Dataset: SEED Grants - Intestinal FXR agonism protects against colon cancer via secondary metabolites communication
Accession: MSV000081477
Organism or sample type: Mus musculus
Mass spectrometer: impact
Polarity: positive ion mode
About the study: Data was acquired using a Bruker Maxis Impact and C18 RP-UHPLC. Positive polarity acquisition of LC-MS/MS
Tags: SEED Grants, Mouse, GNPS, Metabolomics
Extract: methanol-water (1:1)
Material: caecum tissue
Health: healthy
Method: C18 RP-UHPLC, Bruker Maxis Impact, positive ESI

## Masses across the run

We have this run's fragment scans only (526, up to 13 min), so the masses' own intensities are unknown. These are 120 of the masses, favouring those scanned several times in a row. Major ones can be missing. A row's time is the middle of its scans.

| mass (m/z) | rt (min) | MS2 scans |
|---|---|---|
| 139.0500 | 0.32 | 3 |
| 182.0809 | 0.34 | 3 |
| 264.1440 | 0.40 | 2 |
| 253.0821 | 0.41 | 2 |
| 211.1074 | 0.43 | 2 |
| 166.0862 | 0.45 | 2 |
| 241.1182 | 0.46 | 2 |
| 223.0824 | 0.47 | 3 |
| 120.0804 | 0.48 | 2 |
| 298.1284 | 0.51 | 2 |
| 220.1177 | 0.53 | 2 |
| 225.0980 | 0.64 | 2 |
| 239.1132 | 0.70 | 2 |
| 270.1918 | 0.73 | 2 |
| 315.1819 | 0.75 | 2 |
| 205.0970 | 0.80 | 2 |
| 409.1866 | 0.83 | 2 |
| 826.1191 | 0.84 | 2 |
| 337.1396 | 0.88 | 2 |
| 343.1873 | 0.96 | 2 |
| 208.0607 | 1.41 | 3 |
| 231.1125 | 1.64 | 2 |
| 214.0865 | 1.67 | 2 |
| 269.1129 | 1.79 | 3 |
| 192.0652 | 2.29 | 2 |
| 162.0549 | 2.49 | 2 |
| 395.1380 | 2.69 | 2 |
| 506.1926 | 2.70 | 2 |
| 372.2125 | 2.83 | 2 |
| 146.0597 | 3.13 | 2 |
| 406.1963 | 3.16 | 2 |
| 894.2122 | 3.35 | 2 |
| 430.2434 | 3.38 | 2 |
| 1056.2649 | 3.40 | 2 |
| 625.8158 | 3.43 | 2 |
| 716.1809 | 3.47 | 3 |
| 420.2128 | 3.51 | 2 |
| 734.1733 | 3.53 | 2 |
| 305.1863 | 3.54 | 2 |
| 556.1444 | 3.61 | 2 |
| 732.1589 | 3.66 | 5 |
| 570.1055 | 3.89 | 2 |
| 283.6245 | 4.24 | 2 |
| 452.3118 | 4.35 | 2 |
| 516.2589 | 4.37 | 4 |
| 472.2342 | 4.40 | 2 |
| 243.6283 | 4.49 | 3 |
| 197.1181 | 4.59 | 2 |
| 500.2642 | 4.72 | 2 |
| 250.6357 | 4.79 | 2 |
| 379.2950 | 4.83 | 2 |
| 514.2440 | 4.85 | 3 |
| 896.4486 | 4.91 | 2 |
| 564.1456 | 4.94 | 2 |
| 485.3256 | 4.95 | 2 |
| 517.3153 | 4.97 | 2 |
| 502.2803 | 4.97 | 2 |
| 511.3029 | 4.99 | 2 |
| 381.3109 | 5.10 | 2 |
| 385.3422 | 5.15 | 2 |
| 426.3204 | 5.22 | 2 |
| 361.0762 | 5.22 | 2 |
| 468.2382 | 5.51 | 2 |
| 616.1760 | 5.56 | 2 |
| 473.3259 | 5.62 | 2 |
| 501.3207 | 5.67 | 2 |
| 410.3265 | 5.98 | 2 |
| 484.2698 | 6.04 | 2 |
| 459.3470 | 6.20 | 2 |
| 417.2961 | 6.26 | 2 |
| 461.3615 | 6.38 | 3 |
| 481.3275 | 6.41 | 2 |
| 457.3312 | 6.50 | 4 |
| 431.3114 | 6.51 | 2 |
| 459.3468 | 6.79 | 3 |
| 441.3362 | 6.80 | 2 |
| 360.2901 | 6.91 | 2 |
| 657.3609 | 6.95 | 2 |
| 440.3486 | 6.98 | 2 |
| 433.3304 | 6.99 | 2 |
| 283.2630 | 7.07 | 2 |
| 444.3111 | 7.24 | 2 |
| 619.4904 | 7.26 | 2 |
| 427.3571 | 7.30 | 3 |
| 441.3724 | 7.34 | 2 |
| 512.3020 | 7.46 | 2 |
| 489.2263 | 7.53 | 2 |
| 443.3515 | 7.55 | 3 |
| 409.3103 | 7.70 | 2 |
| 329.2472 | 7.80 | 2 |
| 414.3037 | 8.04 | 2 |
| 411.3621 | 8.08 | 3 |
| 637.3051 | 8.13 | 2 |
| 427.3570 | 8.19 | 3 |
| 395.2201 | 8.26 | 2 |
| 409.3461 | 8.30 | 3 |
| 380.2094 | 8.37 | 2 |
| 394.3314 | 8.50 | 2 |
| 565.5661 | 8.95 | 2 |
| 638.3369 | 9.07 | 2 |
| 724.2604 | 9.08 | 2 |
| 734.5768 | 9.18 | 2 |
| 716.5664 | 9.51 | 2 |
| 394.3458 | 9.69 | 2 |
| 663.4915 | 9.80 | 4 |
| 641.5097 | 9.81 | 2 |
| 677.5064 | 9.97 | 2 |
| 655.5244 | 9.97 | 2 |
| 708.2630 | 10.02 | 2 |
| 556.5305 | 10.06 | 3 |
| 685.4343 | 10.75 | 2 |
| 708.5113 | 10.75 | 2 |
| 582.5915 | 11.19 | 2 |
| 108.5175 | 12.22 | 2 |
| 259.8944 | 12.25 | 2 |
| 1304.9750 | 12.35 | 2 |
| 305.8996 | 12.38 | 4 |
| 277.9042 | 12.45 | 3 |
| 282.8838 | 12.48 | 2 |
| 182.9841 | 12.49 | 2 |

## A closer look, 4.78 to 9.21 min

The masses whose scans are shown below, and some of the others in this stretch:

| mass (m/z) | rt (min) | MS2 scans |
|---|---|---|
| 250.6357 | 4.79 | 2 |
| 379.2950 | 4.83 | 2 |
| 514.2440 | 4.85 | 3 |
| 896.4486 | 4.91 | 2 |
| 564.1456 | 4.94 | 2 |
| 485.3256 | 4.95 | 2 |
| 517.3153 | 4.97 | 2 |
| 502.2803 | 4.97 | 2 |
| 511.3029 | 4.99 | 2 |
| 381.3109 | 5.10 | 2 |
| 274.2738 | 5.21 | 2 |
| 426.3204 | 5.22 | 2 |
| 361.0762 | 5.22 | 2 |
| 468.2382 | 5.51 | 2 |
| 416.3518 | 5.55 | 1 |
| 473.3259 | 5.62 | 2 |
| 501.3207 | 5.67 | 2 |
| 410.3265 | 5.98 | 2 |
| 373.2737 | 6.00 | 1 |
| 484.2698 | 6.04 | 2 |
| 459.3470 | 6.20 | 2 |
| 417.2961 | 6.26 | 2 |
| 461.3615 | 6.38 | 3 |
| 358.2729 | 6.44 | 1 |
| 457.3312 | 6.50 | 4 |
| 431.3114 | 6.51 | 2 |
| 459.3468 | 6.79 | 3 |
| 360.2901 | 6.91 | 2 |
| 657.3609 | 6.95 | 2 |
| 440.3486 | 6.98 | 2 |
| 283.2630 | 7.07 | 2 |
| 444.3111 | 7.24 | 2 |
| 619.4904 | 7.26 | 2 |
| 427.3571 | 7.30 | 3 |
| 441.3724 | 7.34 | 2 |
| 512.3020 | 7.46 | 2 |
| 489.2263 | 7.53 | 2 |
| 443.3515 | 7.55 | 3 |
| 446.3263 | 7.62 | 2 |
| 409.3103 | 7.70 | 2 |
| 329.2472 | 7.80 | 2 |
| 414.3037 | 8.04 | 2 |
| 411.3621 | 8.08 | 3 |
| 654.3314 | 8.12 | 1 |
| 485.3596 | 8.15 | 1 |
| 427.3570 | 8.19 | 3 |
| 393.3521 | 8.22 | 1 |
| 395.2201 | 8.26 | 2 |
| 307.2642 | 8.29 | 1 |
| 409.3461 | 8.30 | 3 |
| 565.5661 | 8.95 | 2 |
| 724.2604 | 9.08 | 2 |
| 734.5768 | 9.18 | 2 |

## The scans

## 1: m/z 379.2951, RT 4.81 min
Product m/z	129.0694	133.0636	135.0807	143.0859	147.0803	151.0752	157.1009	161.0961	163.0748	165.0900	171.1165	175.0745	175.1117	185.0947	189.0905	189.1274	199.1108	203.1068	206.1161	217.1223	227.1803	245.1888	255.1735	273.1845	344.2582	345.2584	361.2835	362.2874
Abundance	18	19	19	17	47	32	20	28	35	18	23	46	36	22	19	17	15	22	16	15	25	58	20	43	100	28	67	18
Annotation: Ion formula probably C22H39N2O3+.
Peaks:
361.2835 = C22H37N2O2+
344.2582 = C22H34NO2+
245.1888 = C17H25O+
206.1161 = C12H16NO2+
203.1068 = C13H15O2+
199.1108 = C14H15O+
189.1274 = C13H17O+
189.0905 = C12H13O2+
185.0947 = C13H13O+
175.1117 = C12H15O+
175.0745 = C11H11O2+
171.1165 = C13H15+
165.0900 = C10H13O2+
163.0748 = C10H11O2+
161.0961 = C11H13O+
157.1009 = C12H13+
151.0752 = C9H11O2+
147.0803 = C10H11O+
143.0859 = C11H11+
135.0807 = C9H11O+
133.0636 = C9H9O+
129.0694 = C10H9+

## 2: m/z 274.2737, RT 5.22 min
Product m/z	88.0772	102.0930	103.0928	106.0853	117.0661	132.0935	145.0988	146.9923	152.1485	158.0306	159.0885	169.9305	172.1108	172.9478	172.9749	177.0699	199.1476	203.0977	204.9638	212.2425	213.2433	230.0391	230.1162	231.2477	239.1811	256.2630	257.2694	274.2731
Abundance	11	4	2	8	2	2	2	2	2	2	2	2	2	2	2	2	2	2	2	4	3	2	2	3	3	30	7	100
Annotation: Ion formula C16H36NO2+; adduct and structure open.
Peaks:
274.2731 = C16H36NO2+ precursor
256.2630 = C16H34NO+
106.0853 = C4H12NO2+

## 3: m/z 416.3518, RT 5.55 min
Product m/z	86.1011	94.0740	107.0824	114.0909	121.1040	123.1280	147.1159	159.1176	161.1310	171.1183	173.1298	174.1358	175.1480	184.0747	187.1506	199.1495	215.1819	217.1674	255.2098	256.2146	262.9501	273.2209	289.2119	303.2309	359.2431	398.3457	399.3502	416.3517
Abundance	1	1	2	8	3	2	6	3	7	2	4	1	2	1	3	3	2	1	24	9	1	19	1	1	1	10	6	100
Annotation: [M+H]+ of C27H45NO2; best candidate, uncertain: Tomatidine, CC1CCC2(NC1)OC1CC3C4CCC5CC(O)CCC5(C)C4CCC3(C)C1C2C. A better scan would help confirm this.
Peaks:
416.3517 = C27H46NO2+ precursor
303.2309 = C20H31O2+
273.2209 = C19H29O+
255.2098 = C19H27+
175.1480 = C13H19+
147.1159 = C11H15+
114.0909 = C6H12NO+
Chance of each structure for C27H45NO2 [M+H]+:
Tomatidine, CC1CCC2(NC1)OC1CC3C4CCC5CC(O)CCC5(C)C4CCC3(C)C1C2C, p=54%
Jurubidine, CC1CCC2(OC1)OC1CC3C4CCC5CC(N)CCC5(C)C4CCC3(C)C1C2C, p=5%
none of these, p=41%

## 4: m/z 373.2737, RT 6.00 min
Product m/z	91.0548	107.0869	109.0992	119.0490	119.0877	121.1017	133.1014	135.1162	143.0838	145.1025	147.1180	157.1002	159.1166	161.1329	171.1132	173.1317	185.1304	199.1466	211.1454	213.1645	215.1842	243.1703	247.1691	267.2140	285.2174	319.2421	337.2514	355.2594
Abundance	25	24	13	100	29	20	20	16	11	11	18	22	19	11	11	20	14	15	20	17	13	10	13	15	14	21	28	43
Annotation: Ion formula C24H37O3+; adduct and structure open. A better scan would help confirm this.
Peaks:
337.2514 = C24H33O+
319.2421 = C24H31+
247.1691 = C16H23O2+
173.1317 = C13H17+
161.1329 = C12H17+
159.1166 = C12H15+
157.1002 = C12H13+
135.1162 = C10H15+
133.1014 = C10H13+
121.1017 = C9H13+
119.0490 = C8H7O+
91.0548 = C7H7+

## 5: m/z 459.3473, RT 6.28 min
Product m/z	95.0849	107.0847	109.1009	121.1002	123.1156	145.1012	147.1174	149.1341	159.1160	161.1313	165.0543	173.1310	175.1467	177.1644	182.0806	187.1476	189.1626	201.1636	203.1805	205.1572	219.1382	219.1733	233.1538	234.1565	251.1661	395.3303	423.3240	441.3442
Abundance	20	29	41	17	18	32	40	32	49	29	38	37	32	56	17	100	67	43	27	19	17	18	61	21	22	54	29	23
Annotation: Ion C29H47O4+, likely [M+H]+ of C29H46O4; structure open. Class: Prenol lipids.
Peaks:
423.3240 = C29H43O2+
395.3303 = C28H43O+
233.1538 = C15H21O2+
219.1733 = C15H23O+
219.1382 = C14H19O2+
201.1636 = C15H21+
189.1626 = C14H21+
187.1476 = C14H19+
165.0543 = C9H9O3+
161.1313 = C12H17+
159.1160 = C12H15+
147.1174 = C11H15+
145.1012 = C11H13+
123.1156 = C9H15+
121.1002 = C9H13+
109.1009 = C8H13+
107.0847 = C8H11+
95.0849 = C7H11+

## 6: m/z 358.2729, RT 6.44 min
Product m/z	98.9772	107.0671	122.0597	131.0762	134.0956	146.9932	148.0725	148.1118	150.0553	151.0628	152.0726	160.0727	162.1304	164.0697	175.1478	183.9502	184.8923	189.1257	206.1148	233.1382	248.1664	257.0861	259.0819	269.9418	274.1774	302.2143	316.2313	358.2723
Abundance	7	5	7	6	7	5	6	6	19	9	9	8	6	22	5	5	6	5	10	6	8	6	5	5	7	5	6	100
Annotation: Low-mass fragments fit 148.1118 C10H14N+, 122.0597 C7H8NO+.

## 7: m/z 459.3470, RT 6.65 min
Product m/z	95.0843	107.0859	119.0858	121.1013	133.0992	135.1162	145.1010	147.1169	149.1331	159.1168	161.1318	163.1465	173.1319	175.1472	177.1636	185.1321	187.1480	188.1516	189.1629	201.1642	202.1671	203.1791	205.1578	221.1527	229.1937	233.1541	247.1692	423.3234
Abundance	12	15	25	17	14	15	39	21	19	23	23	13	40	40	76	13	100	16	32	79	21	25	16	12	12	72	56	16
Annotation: Ion C29H47O4+, likely [M+H]+ of C29H46O4; structure open. Class: Prenol lipids.
Peaks:
423.3234 = C29H43O2+
247.1692 = C16H23O2+
229.1937 = C17H25+
221.1527 = C14H21O2+
205.1578 = C14H21O+
203.1791 = C15H23+
201.1642 = C15H21+
189.1629 = C14H21+
187.1480 = C14H19+
185.1321 = C14H17+
177.1636 = C13H21+
175.1472 = C13H19+
173.1319 = C13H17+
161.1318 = C12H17+
159.1168 = C12H15+
149.1331 = C11H17+
147.1169 = C11H15+
145.1010 = C11H13+
135.1162 = C10H15+
121.1013 = C9H13+
119.0858 = C9H11+
107.0859 = C8H11+

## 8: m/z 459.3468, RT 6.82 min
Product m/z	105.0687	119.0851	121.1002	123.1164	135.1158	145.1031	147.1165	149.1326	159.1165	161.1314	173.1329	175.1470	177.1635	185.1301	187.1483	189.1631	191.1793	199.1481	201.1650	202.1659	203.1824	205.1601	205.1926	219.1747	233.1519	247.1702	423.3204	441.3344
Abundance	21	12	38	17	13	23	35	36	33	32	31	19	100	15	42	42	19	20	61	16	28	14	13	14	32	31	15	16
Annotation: Ion C29H47O4+, likely [M+H]+ of C29H46O4; structure open. Class: Prenol lipids.
Peaks:
441.3344 = C29H45O3+
219.1747 = C15H23O+
199.1481 = C15H19+
191.1793 = C14H23+
189.1631 = C14H21+
187.1483 = C14H19+
177.1635 = C13H21+
175.1470 = C13H19+
173.1329 = C13H17+
161.1314 = C12H17+
159.1165 = C12H15+
149.1326 = C11H17+
147.1165 = C11H15+
135.1158 = C10H15+
123.1164 = C9H15+
121.1002 = C9H13+
119.0851 = C9H11+
105.0687 = C8H9+

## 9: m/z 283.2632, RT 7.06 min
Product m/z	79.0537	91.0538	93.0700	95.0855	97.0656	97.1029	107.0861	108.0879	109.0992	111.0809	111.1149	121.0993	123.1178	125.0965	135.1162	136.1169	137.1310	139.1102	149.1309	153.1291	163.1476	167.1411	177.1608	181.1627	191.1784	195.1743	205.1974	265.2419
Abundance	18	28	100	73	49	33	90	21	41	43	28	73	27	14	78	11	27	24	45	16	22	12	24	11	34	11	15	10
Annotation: Ion formula C18H35O2+; adduct and structure open. This ion alone may not settle the call.
Peaks:
195.1743 = C13H23O+
135.1162 = C10H15+
125.0965 = C8H13O+
111.0809 = C7H11O+
107.0861 = C8H11+
97.0656 = C6H9O+
95.0855 = C7H11+
93.0700 = C7H9+
91.0538 = C7H7+
79.0537 = C6H7+

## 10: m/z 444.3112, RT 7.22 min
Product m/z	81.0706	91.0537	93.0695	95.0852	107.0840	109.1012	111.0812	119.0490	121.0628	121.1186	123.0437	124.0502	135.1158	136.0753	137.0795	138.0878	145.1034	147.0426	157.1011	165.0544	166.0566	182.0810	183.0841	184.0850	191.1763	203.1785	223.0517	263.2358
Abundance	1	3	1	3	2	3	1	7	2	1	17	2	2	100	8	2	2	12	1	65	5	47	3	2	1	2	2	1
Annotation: [M+H]+ of FA 18:2 amide of tyrosine, C27H41NO4; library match, given at the level the spectrum supports. The chain is known only by its carbons and double bonds.
Peaks:
263.2358 = C18H31O+
182.0810 = C9H12NO3+
165.0544 = C9H9O3+
136.0753 = C8H10NO+
123.0437 = C7H7O2+
119.0490 = C8H7O+
109.1012 = C8H13+
95.0852 = C7H11+
93.0695 = C7H9+
91.0537 = C7H7+
81.0706 = C6H9+

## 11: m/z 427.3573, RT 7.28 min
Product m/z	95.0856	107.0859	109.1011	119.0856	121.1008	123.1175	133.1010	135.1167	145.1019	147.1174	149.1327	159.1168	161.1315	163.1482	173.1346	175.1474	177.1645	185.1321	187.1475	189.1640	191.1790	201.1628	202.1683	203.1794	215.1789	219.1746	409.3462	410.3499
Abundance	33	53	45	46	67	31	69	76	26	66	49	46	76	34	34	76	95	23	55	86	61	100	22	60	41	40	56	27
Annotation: Ion formula C29H47O2+; adduct and structure open.
Peaks:
409.3462 = C29H45O+
219.1746 = C15H23O+
215.1789 = C16H23+
203.1794 = C15H23+
201.1628 = C15H21+
191.1790 = C14H23+
189.1640 = C14H21+
187.1475 = C14H19+
185.1321 = C14H17+
175.1474 = C13H19+
163.1482 = C12H19+
161.1315 = C12H17+
159.1168 = C12H15+
149.1327 = C11H17+
147.1174 = C11H15+
135.1167 = C10H15+
133.1010 = C10H13+
121.1008 = C9H13+
119.0856 = C9H11+
109.1011 = C8H13+
107.0859 = C8H11+
95.0856 = C7H11+

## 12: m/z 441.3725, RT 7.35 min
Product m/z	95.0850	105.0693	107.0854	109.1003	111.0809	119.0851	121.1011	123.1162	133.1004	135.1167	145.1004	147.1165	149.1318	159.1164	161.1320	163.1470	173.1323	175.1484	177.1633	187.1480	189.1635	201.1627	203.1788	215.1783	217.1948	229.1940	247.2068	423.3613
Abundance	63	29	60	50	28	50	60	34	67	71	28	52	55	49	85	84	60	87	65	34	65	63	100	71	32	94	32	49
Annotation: Level 2: Soyaspongenol C | C30H48O2 | [M+H]+ | OC1CCC2(C)C(CCC3(C)C2CC=C2C4CC(C)(C)C=CC4(C)CCC23C)C1(C)CO. (Lipids and lipid-like molecules / Prenol lipids).
Peaks:
423.3613 = C30H47O+
229.1940 = C17H25+
217.1948 = C16H25+
215.1783 = C16H23+
203.1788 = C15H23+
201.1627 = C15H21+
189.1635 = C14H21+
187.1480 = C14H19+
177.1633 = C13H21+
175.1484 = C13H19+
173.1323 = C13H17+
163.1470 = C12H19+
161.1320 = C12H17+
159.1164 = C12H15+
149.1318 = C11H17+
147.1165 = C11H15+
145.1004 = C11H13+
135.1167 = C10H15+
133.1004 = C10H13+
123.1162 = C9H15+
121.1011 = C9H13+
119.0851 = C9H11+
111.0809 = C7H11O+
109.1003 = C8H13+
107.0854 = C8H11+
105.0693 = C8H9+
95.0850 = C7H11+

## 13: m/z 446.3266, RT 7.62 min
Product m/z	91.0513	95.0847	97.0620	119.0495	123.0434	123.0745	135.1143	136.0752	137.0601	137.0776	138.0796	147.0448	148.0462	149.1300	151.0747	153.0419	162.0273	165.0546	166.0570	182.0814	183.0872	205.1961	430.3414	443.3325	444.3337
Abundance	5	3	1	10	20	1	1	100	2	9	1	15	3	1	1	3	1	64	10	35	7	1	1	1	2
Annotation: Ion formula C27H44NO4+; adduct and structure open. Class: Carboxylic acids and derivatives.
Peaks:
182.0814 = C9H12NO3+
165.0546 = C9H9O3+
136.0752 = C8H10NO+
123.0434 = C7H7O2+
119.0495 = C8H7O+

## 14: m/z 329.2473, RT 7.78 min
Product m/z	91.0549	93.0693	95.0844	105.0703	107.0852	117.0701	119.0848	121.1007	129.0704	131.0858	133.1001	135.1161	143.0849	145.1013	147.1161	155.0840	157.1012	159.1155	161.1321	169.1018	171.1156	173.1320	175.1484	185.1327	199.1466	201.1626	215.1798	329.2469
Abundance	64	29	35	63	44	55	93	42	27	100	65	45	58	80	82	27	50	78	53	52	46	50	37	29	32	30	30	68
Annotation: Ion formula C22H33O2+; adduct and structure open.
Peaks:
329.2469 = C22H33O2+ precursor
215.1798 = C16H23+
201.1626 = C15H21+
185.1327 = C14H17+
175.1484 = C13H19+
173.1320 = C13H17+
171.1156 = C13H15+
169.1018 = C13H13+
161.1321 = C12H17+
159.1155 = C12H15+
157.1012 = C12H13+
147.1161 = C11H15+
145.1013 = C11H13+
143.0849 = C11H11+
135.1161 = C10H15+
133.1001 = C10H13+
131.0858 = C10H11+
129.0704 = C10H9+
121.1007 = C9H13+
119.0848 = C9H11+
117.0701 = C9H9+
107.0852 = C8H11+
105.0703 = C8H9+
95.0844 = C7H11+
93.0693 = C7H9+
91.0549 = C7H7+

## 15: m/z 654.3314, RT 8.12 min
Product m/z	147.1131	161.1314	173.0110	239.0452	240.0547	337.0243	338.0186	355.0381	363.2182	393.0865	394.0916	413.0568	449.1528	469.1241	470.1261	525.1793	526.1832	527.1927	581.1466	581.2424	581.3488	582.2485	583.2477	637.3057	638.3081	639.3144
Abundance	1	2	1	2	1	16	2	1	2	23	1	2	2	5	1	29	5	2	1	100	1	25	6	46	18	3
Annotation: Ion formula probably C33H54NO8P2+. The call may need more than this one scan.
Peaks:
637.3057 = C33H51O8P2+
581.2424 = C29H43O8P2+
525.1793 = C25H35O8P2+
393.0865 = C15H23O8P2+
337.0243 = C18H10O5P+
Chance of each structure for C33H50O8P2 [M+NH4]+:
CC(C)(C)c1ccc(OP2(=O)OCC3(CO2)COP(=O)(Oc2ccc(C(C)(C)C)cc2C(C)(C)C)OC3)c(C(C)(C)C)c1, p=34%
none of these, p=66%

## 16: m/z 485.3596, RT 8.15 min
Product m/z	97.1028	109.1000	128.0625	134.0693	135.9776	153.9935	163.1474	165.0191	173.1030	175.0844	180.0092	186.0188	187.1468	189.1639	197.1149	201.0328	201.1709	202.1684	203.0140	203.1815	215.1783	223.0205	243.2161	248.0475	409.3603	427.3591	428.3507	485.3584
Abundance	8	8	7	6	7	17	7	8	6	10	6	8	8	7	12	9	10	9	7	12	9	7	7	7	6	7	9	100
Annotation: Ion formula probably C29H50NaO4+. This ion alone may not settle the call.

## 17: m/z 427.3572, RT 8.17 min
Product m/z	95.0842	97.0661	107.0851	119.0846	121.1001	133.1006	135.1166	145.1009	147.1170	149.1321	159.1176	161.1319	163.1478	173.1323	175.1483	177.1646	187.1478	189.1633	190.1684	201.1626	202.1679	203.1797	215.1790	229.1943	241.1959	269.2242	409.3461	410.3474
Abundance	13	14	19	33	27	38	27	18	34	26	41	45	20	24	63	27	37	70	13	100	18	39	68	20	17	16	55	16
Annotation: Ion formula C29H47O2+; adduct and structure open.
Peaks:
409.3461 = C29H45O+
229.1943 = C17H25+
215.1790 = C16H23+
203.1797 = C15H23+
201.1626 = C15H21+
189.1633 = C14H21+
187.1478 = C14H19+
175.1483 = C13H19+
173.1323 = C13H17+
163.1478 = C12H19+
161.1319 = C12H17+
149.1321 = C11H17+
147.1170 = C11H15+
145.1009 = C11H13+
135.1166 = C10H15+
133.1006 = C10H13+
121.1001 = C9H13+
119.0846 = C9H11+
107.0851 = C8H11+

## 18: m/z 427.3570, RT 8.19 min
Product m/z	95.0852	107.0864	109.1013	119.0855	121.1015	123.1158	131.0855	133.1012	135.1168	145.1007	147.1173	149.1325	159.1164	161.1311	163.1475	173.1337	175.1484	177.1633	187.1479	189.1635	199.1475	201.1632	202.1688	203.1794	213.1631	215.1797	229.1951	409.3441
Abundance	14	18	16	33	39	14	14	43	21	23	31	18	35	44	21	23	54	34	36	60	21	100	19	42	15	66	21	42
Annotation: Ion formula C29H47O2+; adduct and structure open.
Peaks:
229.1951 = C17H25+
215.1797 = C16H23+
213.1631 = C16H21+
203.1794 = C15H23+
201.1632 = C15H21+
199.1475 = C15H19+
189.1635 = C14H21+
187.1479 = C14H19+
177.1633 = C13H21+
175.1484 = C13H19+
163.1475 = C12H19+
161.1311 = C12H17+
159.1164 = C12H15+
149.1325 = C11H17+
147.1173 = C11H15+
145.1007 = C11H13+
135.1168 = C10H15+
133.1012 = C10H13+
131.0855 = C10H11+
123.1158 = C9H15+
121.1015 = C9H13+
119.0855 = C9H11+
109.1013 = C8H13+
95.0852 = C7H11+

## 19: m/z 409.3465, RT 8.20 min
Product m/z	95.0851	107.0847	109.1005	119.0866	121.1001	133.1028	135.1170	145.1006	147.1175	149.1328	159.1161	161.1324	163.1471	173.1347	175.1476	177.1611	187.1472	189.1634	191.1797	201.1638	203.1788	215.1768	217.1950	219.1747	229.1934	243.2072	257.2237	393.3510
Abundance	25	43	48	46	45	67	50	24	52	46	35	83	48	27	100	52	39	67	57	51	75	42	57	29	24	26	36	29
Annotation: Ion formula C29H45O+; adduct and structure open.
Peaks:
219.1747 = C15H23O+
217.1950 = C16H25+
203.1788 = C15H23+
201.1638 = C15H21+
191.1797 = C14H23+
189.1634 = C14H21+
187.1472 = C14H19+
175.1476 = C13H19+
163.1471 = C12H19+
161.1324 = C12H17+
159.1161 = C12H15+
149.1328 = C11H17+
145.1006 = C11H13+
135.1170 = C10H15+
121.1001 = C9H13+
109.1005 = C8H13+
107.0847 = C8H11+
95.0851 = C7H11+

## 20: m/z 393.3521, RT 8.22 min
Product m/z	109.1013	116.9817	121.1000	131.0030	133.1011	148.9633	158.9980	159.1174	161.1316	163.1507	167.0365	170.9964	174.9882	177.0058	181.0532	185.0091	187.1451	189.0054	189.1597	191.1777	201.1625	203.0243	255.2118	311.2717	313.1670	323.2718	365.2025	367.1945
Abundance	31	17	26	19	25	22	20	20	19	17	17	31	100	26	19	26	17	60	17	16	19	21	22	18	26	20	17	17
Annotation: Ion formula probably C29H45+. A better scan would help confirm this. Much of the strong signal is not assigned to this ion.

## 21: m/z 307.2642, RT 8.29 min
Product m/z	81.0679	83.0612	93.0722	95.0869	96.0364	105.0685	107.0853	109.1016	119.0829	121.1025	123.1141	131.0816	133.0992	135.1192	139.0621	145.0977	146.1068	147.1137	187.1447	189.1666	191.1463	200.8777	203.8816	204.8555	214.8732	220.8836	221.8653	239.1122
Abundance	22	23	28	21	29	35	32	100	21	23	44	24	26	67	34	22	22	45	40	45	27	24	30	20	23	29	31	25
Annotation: Low-mass fragments fit 107.0853 C8H11+.

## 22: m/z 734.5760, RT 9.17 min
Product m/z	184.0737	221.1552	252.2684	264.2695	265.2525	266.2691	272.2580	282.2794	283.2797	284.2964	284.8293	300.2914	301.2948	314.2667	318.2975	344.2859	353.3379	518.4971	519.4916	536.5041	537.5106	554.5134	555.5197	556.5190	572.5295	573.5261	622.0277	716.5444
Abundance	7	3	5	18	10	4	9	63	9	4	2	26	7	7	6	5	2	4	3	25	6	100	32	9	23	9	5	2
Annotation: Ion C40H80NO10+, likely [M+H]+ of C40H79NO10; structure open. Class: Sphingolipids.
Peaks:
554.5134 = C34H68NO4+
536.5041 = C34H66NO3+
282.2794 = C18H36NO+
272.2580 = C16H34NO2+
265.2525 = C18H33O+
252.2684 = C17H34N+

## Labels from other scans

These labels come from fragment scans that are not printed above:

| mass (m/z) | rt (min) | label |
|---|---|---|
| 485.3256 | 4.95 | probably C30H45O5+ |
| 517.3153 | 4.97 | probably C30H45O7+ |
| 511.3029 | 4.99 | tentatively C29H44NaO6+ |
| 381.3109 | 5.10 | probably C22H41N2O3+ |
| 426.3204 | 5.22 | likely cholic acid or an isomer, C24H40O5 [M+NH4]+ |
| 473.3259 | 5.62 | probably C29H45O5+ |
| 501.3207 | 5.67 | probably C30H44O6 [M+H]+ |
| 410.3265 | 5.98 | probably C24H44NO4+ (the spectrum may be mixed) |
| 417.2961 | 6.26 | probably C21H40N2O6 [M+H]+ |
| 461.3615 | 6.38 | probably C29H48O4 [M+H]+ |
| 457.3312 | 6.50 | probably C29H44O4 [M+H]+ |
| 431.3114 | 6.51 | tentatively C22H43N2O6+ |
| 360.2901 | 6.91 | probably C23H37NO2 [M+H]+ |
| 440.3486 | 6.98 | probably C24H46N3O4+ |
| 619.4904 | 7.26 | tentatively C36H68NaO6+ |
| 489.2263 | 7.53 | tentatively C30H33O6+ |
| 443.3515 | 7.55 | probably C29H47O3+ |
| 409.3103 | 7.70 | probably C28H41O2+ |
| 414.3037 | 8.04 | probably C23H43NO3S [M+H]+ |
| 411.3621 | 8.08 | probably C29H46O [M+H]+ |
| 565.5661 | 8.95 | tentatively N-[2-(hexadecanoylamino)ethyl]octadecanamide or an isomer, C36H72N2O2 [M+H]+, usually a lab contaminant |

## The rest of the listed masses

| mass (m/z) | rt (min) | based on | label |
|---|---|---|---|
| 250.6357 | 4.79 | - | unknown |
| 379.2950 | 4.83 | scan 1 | tentatively C22H39N2O3+ |
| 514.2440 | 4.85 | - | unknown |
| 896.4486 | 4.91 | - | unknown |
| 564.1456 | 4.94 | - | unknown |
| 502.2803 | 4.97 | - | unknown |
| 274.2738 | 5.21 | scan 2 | C16H36NO2+ |
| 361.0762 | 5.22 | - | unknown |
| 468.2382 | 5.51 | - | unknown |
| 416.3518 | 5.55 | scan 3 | tentatively Tomatidine, C27H45NO2 [M+H]+ |
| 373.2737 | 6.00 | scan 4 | probably C24H37O3+ |
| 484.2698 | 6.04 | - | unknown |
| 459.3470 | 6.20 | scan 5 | probably C29H46O4 [M+H]+ |
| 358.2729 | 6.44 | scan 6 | unknown |
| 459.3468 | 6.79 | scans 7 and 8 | probably C29H46O4 [M+H]+ |
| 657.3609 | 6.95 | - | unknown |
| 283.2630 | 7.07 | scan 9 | probably C18H35O2+ |
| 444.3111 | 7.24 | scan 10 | putatively FA 18:2 amide of tyrosine, C27H41NO4 [M+H]+ |
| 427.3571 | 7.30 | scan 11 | C29H47O2+ |
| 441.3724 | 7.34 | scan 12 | putatively Soyaspongenol C, C30H48O2 [M+H]+ |
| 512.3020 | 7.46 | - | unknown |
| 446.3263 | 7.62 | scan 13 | C27H44NO4+ |
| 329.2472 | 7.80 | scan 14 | C22H33O2+ |
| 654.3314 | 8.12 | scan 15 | tentatively C33H54NO8P2+ |
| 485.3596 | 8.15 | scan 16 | tentatively C29H50NaO4+ |
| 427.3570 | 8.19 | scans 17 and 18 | C29H47O2+ |
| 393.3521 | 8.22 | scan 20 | tentatively C29H45+ (the spectrum may be mixed) |
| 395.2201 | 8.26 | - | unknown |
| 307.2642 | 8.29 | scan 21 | unknown |
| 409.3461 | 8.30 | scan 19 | C29H45O+ |
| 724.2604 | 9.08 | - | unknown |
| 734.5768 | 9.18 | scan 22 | probably C40H79NO10 [M+H]+ |